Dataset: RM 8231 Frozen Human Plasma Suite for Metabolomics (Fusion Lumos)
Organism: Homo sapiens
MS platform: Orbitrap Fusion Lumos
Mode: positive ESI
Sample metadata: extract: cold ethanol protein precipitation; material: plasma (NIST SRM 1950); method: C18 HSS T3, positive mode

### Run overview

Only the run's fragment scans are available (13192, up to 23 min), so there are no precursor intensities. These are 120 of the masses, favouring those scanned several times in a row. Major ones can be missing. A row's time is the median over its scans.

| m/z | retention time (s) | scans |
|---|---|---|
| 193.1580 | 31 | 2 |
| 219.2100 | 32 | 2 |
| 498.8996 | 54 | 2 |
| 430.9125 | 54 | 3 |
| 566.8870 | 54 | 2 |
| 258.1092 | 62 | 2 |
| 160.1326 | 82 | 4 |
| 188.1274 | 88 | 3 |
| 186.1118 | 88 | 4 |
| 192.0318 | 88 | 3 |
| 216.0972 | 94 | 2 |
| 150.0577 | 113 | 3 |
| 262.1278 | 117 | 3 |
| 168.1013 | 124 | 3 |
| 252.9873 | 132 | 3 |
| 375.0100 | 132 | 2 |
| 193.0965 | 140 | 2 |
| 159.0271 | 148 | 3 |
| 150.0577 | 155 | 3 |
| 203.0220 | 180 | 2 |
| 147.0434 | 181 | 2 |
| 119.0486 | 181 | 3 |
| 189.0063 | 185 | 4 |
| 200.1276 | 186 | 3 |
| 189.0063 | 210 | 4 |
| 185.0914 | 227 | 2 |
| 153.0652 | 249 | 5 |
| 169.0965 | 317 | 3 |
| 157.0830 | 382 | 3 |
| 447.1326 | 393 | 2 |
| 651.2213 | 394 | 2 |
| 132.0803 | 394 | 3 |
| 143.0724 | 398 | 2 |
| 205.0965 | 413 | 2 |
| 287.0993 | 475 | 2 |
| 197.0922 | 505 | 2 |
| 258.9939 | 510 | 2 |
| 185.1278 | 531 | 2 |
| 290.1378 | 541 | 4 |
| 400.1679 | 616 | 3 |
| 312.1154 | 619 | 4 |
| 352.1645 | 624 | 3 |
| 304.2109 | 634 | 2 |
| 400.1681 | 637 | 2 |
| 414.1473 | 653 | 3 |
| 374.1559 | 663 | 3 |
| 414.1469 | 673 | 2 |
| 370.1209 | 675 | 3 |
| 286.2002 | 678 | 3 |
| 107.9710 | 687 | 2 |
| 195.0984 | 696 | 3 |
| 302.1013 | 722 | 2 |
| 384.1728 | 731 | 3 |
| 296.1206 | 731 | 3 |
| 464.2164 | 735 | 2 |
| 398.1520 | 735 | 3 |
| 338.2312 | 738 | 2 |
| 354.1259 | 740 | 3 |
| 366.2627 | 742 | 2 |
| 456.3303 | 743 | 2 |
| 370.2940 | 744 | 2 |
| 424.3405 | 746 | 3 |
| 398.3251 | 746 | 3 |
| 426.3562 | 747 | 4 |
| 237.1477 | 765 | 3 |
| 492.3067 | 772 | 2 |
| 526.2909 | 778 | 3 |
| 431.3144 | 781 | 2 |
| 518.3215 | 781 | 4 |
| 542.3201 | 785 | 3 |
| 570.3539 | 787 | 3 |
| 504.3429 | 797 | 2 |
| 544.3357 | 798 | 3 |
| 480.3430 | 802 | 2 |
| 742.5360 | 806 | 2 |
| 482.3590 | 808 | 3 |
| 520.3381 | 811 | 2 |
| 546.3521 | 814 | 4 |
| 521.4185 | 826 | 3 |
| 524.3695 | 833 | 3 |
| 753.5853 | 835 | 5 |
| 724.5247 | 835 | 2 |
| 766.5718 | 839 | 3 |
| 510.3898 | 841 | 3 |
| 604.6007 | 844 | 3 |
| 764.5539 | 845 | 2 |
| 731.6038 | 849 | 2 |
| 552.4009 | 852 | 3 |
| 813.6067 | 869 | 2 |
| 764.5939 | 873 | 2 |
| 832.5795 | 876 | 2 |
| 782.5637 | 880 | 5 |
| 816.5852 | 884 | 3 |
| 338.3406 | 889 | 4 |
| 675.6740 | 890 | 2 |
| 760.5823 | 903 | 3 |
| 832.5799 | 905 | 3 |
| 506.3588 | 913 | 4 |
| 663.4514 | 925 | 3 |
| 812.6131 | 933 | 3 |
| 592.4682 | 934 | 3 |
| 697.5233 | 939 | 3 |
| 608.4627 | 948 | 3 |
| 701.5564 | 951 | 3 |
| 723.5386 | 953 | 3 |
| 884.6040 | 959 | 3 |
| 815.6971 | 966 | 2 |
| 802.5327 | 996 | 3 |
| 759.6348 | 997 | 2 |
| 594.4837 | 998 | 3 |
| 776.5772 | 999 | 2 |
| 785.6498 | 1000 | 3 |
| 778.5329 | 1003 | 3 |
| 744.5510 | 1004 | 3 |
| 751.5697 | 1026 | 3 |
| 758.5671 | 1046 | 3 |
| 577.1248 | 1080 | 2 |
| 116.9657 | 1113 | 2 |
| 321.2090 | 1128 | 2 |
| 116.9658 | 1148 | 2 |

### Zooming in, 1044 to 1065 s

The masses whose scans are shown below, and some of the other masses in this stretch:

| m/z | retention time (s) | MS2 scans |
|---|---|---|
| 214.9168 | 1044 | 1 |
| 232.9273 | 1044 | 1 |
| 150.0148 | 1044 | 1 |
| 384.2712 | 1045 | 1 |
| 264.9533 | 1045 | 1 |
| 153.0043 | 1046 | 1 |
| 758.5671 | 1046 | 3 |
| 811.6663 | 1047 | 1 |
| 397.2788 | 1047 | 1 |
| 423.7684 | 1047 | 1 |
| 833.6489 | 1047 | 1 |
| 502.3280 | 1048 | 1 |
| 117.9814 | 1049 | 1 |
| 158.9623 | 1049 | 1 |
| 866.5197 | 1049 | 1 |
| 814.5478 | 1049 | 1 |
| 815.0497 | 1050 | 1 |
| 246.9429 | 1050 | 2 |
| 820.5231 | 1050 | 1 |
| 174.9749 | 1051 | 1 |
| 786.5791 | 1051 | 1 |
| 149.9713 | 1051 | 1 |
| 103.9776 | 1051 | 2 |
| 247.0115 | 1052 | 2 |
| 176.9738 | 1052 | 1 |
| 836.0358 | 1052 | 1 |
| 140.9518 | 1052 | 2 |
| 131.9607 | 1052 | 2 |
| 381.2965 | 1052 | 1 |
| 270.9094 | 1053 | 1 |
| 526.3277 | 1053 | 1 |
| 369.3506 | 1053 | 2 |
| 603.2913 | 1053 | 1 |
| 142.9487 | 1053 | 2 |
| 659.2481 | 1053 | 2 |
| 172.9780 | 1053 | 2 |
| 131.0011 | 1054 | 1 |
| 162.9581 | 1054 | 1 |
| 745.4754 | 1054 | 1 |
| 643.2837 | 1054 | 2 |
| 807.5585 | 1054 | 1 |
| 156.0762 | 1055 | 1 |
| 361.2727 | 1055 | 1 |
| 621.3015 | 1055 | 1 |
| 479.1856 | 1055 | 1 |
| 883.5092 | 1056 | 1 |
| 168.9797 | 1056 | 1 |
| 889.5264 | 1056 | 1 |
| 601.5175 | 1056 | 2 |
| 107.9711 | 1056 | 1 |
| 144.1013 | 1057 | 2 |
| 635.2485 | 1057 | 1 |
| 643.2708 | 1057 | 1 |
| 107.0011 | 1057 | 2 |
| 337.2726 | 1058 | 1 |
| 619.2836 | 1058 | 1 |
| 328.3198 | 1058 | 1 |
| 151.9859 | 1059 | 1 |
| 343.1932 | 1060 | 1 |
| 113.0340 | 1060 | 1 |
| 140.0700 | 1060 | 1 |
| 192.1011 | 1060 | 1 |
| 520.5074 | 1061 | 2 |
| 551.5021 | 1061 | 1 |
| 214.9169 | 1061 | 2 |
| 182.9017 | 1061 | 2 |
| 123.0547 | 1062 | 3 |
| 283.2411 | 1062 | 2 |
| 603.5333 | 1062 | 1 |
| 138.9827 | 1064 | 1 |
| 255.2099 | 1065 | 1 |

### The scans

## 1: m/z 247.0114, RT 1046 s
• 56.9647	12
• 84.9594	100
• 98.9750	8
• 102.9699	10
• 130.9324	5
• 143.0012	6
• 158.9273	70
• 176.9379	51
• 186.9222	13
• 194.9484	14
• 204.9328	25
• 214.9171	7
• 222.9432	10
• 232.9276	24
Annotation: Reads as inorganic or metal-containing ion. Estimated probability 0.80.

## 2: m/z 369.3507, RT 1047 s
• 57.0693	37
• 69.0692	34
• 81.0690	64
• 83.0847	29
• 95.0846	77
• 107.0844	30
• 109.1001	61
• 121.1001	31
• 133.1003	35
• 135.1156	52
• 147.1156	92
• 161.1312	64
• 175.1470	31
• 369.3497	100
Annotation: The ion is C27H45+. Estimated probability 1.00.
Fragment ions: 369.3497 precursor; 175.1470 C13H19+; 161.1312 C12H17+; 147.1156 C11H15+; 135.1156 C10H15+; 133.1003 C10H13+; 121.1001 C9H13+; 109.1001 C8H13+; 107.0844 C8H11+; 95.0846 C7H11+; 83.0847 C6H11+; 81.0690 C6H9+; 69.0692 C5H9+; 57.0693 C4H9+

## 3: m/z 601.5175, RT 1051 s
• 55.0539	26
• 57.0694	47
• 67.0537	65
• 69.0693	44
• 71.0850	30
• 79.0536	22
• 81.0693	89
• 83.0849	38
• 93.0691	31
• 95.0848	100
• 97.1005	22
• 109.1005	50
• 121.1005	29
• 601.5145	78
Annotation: The ion is C39H69O4+. Estimated probability 0.99.
Fragment ions: 601.5145 precursor; 121.1005 C9H13+; 109.1005 C8H13+; 97.1005 C7H13+; 95.0848 C7H11+; 93.0691 C7H9+; 83.0849 C6H11+; 81.0693 C6H9+; 79.0536 C6H7+; 71.0850 C5H11+; 69.0693 C5H9+; 67.0537 C5H7+; 57.0694 C4H9+; 55.0539 C4H7+

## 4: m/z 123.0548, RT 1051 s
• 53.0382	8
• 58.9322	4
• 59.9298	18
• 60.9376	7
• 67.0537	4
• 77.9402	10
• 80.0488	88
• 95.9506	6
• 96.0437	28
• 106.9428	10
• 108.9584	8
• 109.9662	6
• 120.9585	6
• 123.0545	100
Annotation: Nicotinamide, NC(=O)c1cccnc1; C6H6N2O, [M+H]+. No standard was run. Estimated probability 0.96. Class: Pyridines and derivatives.
Possible structures for C6H6N2O [M+H]+ (probability): Nicotinamide, NC(=O)c1cccnc1: 0.96; other: 0.04
Fragment ions: 123.0545 precursor; 96.0437 C5H6NO+; 80.0488 C5H6N+; 67.0537 C5H7+; 53.0382 C4H5+

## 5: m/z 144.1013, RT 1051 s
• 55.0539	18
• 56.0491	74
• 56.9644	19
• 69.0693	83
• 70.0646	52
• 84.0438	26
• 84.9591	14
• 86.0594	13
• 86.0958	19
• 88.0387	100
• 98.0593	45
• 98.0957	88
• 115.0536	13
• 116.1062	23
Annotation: The ion is C7H14NO2+. Estimated probability 0.99.
Fragment ions: 116.1062 C6H14NO+; 98.0957 C6H12N+; 98.0593 C5H8NO+; 88.0387 C3H6NO2+; 86.0958 C5H12N+; 86.0594 C4H8NO+; 84.0438 C4H6NO+; 70.0646 C4H8N+; 69.0693 C5H9+; 56.0491 C3H6N+; 55.0539 C4H7+

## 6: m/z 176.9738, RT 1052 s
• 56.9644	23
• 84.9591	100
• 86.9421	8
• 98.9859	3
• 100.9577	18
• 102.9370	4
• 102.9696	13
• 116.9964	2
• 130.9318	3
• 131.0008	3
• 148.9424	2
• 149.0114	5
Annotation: Reads as inorganic or metal-containing ion. Estimated probability 0.80.

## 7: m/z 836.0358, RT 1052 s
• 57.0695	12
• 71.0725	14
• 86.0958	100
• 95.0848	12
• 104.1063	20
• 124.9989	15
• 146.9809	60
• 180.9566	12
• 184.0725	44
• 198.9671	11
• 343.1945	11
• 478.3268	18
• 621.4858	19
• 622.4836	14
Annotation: Small ions: 104.1063 C5H14NO+, 95.0848 C7H11+, 86.0958 C5H12N+, 57.0695 C4H9+. Possible markers: 104.1063 (choline). No formula scored well. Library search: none.

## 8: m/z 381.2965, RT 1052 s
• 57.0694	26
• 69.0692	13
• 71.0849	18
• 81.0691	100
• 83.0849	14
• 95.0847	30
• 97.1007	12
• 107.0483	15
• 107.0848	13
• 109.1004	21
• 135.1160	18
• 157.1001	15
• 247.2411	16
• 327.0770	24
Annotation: Probably MG 18:0, C21H42O4, as [M+Na]+. Another ion of the same compound would help confirm this. Estimated probability 0.76.
Fragment ions: 247.2411 C18H31+; 135.1160 C10H15+; 109.1004 C8H13+; 107.0848 C8H11+; 107.0483 C7H7O+; 97.1007 C7H13+; 95.0847 C7H11+; 83.0849 C6H11+; 81.0691 C6H9+; 71.0849 C5H11+; 69.0692 C5H9+; 57.0694 C4H9+

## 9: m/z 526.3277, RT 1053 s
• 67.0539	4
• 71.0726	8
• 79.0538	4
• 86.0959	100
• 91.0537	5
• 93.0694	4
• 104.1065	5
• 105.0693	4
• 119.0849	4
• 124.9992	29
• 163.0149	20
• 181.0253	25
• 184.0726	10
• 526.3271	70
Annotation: Formula candidates: C28H49NO6P+ 0.61. The first would be C28H48NO6P as [M+H]+. If C28H49NO6P+: assigned ions: 184.0726 C5H15NO4P+, 181.0253 C5H10O5P+, 163.0149 C5H8O4P+, 124.9992 C2H6O4P+, 119.0849 C9H11+, 104.1065 C5H14NO+, 91.0537 C7H7+, 86.0959 C5H12N+. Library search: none.

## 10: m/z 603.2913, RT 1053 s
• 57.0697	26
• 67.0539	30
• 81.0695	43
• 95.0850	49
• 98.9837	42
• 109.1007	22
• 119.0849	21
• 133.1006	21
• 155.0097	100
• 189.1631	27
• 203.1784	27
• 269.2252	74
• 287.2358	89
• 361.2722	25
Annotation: Ion formula probably C29H48O11P+. Estimated probability 0.69.
Fragment ions: 361.2722 C23H37O3+; 287.2358 C20H31O+; 269.2252 C20H29+; 203.1784 C15H23+; 189.1631 C14H21+; 155.0097 C3H8O5P+; 133.1006 C10H13+; 119.0849 C9H11+; 109.1007 C8H13+; 98.9837 H4O4P+; 95.0850 C7H11+; 81.0695 C6H9+; 67.0539 C5H7+; 57.0697 C4H9+

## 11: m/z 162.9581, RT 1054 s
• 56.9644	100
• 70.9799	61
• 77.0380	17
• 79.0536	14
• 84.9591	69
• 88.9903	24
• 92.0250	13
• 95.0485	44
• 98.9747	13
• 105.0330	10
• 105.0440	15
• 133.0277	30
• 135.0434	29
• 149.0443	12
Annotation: Reads as calcium adduct ion (CaC2H4N2O2Cl+). Estimated probability 0.53.

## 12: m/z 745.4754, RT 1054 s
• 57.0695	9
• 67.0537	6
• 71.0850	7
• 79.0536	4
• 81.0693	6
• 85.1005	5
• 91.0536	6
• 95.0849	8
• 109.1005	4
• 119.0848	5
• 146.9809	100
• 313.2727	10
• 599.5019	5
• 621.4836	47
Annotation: Small ions: 119.0848 C9H11+, 95.0849 C7H11+, 91.0536 C7H7+, 81.0693 C6H9+, 71.0850 C5H11+, 67.0537 C5H7+, 57.0695 C4H9+. No formula scored well. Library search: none.

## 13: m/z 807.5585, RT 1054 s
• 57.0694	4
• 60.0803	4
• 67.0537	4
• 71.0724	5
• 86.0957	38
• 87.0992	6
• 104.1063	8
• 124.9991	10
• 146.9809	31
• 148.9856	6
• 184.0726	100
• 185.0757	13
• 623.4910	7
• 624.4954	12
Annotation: Small ions: 104.1063 C5H14NO+, 86.0957 C5H12N+. No formula scored well. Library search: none.

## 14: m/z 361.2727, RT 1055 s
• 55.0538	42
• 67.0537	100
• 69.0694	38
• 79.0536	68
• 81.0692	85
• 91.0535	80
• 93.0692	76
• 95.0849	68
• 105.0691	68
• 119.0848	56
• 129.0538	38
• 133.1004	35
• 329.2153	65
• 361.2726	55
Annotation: The ion is C23H37O3+. Estimated probability 1.00.
Fragment ions: 361.2726 precursor; 133.1004 C10H13+; 129.0538 C6H9O3+; 119.0848 C9H11+; 105.0691 C8H9+; 95.0849 C7H11+; 93.0692 C7H9+; 91.0535 C7H7+; 81.0692 C6H9+; 79.0536 C6H7+; 69.0694 C5H9+; 67.0537 C5H7+; 55.0538 C4H7+

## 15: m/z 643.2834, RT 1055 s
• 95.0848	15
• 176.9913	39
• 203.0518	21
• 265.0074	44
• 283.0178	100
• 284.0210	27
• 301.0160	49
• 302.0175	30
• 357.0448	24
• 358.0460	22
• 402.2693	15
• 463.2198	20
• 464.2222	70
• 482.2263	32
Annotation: Likely formula C29H49O12P ([M+Na]+, ion C29H49NaO12P+). Estimated probability 0.98.
Fragment ions: 482.2263 C28H34O7+•; 463.2198 C23H37NaO6P+; 283.0178 C6H13NaO9P+; 265.0074 C6H11NaO8P+; 203.0518 C6H12NaO6+; 176.9913 C3H7NaO5P+; 95.0848 C7H11+

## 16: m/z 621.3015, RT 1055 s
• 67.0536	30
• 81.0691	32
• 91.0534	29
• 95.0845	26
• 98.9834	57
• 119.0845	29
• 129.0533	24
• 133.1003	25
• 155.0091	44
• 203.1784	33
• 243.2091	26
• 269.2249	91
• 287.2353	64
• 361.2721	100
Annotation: Elutes with scan 15, and the two masses fit one molecule, C29H49O12P, as [M+Na]+ there and [M+H]+ here. From this scan alone: Small ions: 133.1003 C10H13+, 129.0533 C6H9O3+, 119.0845 C9H11+, 95.0845 C7H11+, 91.0534 C7H7+, 81.0691 C6H9+, 67.0536 C5H7+. Possible markers: 91.0534 (benzyl or tropylium). No formula scored well. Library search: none.

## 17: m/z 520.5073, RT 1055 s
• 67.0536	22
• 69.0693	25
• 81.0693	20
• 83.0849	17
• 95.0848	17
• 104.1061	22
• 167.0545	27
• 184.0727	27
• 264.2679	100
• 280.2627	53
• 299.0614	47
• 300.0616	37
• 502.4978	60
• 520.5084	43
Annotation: ceramide; Cer 18:1;O2/16:0; C34H67NO3; [M+H-H2O]+.
Fragment ions: 520.5084 precursor; 95.0848 C7H11+; 83.0849 C6H11+; 81.0693 C6H9+; 69.0693 C5H9+; 67.0536 C5H7+

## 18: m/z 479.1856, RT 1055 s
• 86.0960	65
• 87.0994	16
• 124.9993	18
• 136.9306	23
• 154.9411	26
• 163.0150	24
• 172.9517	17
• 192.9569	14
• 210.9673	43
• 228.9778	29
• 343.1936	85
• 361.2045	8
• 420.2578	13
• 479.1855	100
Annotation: Small ions: 86.0960 C5H12N+. No formula scored well. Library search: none.

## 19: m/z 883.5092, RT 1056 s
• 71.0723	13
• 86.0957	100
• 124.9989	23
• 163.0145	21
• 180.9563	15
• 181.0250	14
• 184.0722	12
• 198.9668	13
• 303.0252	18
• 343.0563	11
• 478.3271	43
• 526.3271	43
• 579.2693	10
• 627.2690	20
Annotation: Small ions: 86.0957 C5H12N+. No formula scored well. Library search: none.

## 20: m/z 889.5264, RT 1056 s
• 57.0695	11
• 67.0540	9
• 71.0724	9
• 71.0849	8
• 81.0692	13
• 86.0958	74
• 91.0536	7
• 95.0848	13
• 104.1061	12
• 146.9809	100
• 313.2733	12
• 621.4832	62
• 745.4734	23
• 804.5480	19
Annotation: Small ions: 104.1061 C5H14NO+, 95.0848 C7H11+, 91.0536 C7H7+, 86.0958 C5H12N+, 81.0692 C6H9+, 71.0849 C5H11+, 67.0540 C5H7+, 57.0695 C4H9+. No formula scored well. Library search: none.

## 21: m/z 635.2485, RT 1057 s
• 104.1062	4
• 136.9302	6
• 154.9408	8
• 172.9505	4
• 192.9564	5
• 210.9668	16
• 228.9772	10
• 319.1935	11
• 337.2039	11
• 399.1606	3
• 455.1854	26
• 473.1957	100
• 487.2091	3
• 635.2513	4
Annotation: Neutral losses: C6H10O5 to 473.1957, C6H12O6 to 455.1854. No formula scored well. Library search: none.

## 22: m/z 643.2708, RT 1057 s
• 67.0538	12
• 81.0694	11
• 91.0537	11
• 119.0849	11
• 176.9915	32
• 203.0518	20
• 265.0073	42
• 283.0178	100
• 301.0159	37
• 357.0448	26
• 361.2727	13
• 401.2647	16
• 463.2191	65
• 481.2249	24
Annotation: Small ions: 119.0849 C9H11+, 91.0537 C7H7+, 81.0694 C6H9+, 67.0538 C5H7+. No formula scored well. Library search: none.

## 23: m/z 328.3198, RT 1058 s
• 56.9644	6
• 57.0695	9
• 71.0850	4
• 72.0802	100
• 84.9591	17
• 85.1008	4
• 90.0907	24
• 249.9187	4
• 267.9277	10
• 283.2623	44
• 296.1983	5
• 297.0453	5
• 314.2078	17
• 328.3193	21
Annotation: Likely formula C20H41NO2 ([M+H]+, ion C20H42NO2+). Estimated probability 0.93. Class: Fatty Acyls.
Possible structures for C20H41NO2 [M+H]+ (probability): 2-(dimethylamino)ethyl hexadecanoate, CCCCCCCCCCCCCCCC(=O)OCCN(C)C: 0.16; 1-(dimethylamino)ethyl hexadecanoate, CCCCCCCCCCCCCCCC(=O)OC(C)N(C)C: 0.09; other: 0.75
Fragment ions: 328.3193 precursor; 90.0907 C4H12NO+; 85.1008 C6H13+; 72.0802 C4H10N+; 71.0850 C5H11+; 57.0695 C4H9+

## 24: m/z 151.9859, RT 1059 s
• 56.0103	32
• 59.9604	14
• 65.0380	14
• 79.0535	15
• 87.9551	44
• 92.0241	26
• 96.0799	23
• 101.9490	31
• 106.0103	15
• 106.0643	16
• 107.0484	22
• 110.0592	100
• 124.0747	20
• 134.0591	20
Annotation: No formula scored well. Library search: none.

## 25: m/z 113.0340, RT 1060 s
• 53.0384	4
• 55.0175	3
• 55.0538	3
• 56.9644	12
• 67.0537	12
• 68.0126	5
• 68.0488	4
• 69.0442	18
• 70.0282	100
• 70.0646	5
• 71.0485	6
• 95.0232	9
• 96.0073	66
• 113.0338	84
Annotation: C4H4N2O2, [M+H]+: Uracil or an isomer (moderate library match). O=c1cc[nH]c(=O)[nH]1.
Fragment ions: 113.0338 precursor; 96.0073 C4H2NO2+; 95.0232 C4H3N2O+; 70.0282 C3H4NO+; 69.0442 C3H5N2+; 68.0126 C3H2NO+

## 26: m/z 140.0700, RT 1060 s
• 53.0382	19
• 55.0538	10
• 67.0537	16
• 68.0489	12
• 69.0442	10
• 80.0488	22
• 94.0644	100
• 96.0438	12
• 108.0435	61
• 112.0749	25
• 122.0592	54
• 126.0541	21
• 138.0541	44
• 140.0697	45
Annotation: The ion is C7H10NO2+. Estimated probability 1.00.
Possible structures (probability): deferiprone, Cc1c(O)c(=O)ccn1C as [M+H]+: 0.07; 5-(hydroxymethyl)-1-methylpyrrole-2-carbaldehyde, Cn1c(C=O)ccc1CO as [M+H]+: 0.06; 1,4-dimethylpyridin-1-ium-2,3-diol, Cc1cc[n+](C)c(O)c1O as [M+H]+: 0.03; other: 0.84
Fragment ions: 140.0697 precursor; 126.0541 C6H8NO2+; 122.0592 C7H8NO+; 112.0749 C6H10NO+; 108.0435 C6H6NO+; 96.0438 C5H6NO+; 94.0644 C6H8N+; 80.0488 C5H6N+; 68.0489 C4H6N+; 67.0537 C5H7+; 55.0538 C4H7+; 53.0382 C4H5+

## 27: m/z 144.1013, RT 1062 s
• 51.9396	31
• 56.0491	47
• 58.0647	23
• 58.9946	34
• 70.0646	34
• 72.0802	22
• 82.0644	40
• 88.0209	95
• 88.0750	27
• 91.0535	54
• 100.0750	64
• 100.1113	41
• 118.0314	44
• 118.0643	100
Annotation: The ion is C7H14NO2+. A better scan would help confirm this. Estimated probability 0.97.
Fragment ions: 100.1113 C6H14N+; 100.0750 C5H10NO+; 91.0535 C7H7+; 88.0750 C4H10NO+; 82.0644 C5H8N+; 72.0802 C4H10N+; 70.0646 C4H8N+; 58.0647 C3H8N+; 56.0491 C3H6N+

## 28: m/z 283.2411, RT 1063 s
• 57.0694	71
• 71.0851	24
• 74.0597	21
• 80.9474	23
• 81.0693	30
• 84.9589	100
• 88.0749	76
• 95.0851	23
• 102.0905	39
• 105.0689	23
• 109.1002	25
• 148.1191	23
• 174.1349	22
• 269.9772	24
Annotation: Ion formula probably C21H31+. A better scan would help confirm this. Some main peaks are unassigned, so the spectrum may be mixed.

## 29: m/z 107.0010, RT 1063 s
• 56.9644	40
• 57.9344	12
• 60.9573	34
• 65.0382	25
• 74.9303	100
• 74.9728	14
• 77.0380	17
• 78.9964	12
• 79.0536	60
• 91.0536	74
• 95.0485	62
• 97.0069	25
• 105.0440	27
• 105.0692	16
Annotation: No formula scored well. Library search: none.

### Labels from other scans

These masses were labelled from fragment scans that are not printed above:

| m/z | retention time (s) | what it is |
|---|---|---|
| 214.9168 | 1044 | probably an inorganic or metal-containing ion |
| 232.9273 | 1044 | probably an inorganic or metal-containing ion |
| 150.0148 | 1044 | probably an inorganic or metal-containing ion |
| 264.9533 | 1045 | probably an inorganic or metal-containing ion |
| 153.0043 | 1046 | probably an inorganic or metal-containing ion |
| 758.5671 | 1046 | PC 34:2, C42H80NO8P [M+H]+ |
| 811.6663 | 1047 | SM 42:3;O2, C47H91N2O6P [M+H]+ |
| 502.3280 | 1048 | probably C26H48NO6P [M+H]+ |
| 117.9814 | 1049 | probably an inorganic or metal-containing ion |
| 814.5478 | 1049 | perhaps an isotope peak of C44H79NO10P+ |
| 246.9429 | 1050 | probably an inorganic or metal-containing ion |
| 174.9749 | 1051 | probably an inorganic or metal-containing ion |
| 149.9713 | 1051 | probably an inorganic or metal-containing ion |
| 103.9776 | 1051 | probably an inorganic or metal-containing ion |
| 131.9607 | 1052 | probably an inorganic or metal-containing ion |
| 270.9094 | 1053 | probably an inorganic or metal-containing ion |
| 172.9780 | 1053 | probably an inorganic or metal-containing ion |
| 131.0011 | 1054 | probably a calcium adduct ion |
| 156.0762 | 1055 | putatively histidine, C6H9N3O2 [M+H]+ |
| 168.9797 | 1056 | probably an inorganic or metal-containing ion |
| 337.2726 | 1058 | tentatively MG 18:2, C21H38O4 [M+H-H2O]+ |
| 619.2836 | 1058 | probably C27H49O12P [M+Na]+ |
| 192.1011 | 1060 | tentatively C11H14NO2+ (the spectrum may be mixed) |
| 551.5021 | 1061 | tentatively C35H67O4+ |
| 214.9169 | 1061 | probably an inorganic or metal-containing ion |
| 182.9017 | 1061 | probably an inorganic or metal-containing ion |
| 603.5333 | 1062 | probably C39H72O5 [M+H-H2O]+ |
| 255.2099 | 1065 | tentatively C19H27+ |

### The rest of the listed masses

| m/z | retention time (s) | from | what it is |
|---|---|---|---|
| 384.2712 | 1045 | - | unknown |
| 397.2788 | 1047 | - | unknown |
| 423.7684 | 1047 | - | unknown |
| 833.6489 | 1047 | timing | probably [M+Na]+ of the molecule that gives 811.6663 (SM 42:3;O2) |
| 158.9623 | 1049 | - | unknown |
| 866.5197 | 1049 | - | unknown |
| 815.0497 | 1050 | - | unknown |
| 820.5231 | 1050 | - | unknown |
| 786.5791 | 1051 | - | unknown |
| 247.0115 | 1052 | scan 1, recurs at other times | probably an inorganic or metal-containing ion (perhaps background, or a peak's tail) |
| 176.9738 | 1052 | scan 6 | probably an inorganic or metal-containing ion |
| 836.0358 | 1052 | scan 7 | unknown |
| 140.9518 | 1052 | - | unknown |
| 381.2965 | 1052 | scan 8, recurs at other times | likely MG 18:0, C21H42O4 [M+Na]+ (perhaps background, or a peak's tail) |
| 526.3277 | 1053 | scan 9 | unknown |
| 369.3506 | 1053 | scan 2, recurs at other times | C27H45+ (perhaps background, or a peak's tail) |
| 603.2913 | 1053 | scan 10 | tentatively C29H48O11P+ |
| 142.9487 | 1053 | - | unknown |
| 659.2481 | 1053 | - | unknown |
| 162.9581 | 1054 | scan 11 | probably a calcium adduct ion |
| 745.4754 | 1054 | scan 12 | unknown |
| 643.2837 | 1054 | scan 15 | probably C29H49O12P [M+Na]+ |
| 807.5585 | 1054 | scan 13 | unknown |
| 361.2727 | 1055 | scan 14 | C23H37O3+ |
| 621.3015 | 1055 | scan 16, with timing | probably [M+H]+ of the molecule that gives 643.2837 (C29H49O12P) |
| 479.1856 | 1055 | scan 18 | unknown |
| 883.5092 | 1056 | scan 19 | unknown |
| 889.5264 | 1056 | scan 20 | unknown |
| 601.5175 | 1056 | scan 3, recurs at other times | C39H69O4+ (perhaps background, or a peak's tail) |
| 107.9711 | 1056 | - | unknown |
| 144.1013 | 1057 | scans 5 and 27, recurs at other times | C7H14NO2+ (perhaps background, or a peak's tail) |
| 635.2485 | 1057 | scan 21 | unknown |
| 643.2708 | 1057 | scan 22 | unknown |
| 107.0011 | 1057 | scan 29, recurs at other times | unknown (perhaps background, or a peak's tail) |
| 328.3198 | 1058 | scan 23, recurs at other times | probably C20H41NO2 [M+H]+ (perhaps background, or a peak's tail) |
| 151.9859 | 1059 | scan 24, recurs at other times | unknown (perhaps background, or a peak's tail) |
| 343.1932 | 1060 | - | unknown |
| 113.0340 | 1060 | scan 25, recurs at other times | tentatively Uracil or an isomer, C4H4N2O2 [M+H]+ (perhaps background, or a peak's tail) |
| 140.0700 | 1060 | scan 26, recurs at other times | C7H10NO2+ (perhaps background, or a peak's tail) |
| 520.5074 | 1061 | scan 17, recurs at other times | Cer 18:1;O2/16:0, C34H67NO3 [M+H-H2O]+ (perhaps background, or a peak's tail) |
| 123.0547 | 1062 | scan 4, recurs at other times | Nicotinamide, C6H6N2O [M+H]+ (perhaps background, or a peak's tail) |
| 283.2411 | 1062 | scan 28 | tentatively C21H31+ (the spectrum may be mixed) |
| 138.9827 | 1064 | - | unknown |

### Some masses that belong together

- At 1047 s, 2 masses probably come from one molecule, SM 42:3;O2 (C47H91N2O6P): 811.6663 [M+H]+ and 833.6489 [M+Na]+.
- At 1054 s, 2 masses probably come from one molecule, C29H49O12P: 643.2837 [M+Na]+ and 621.3015 [M+H]+.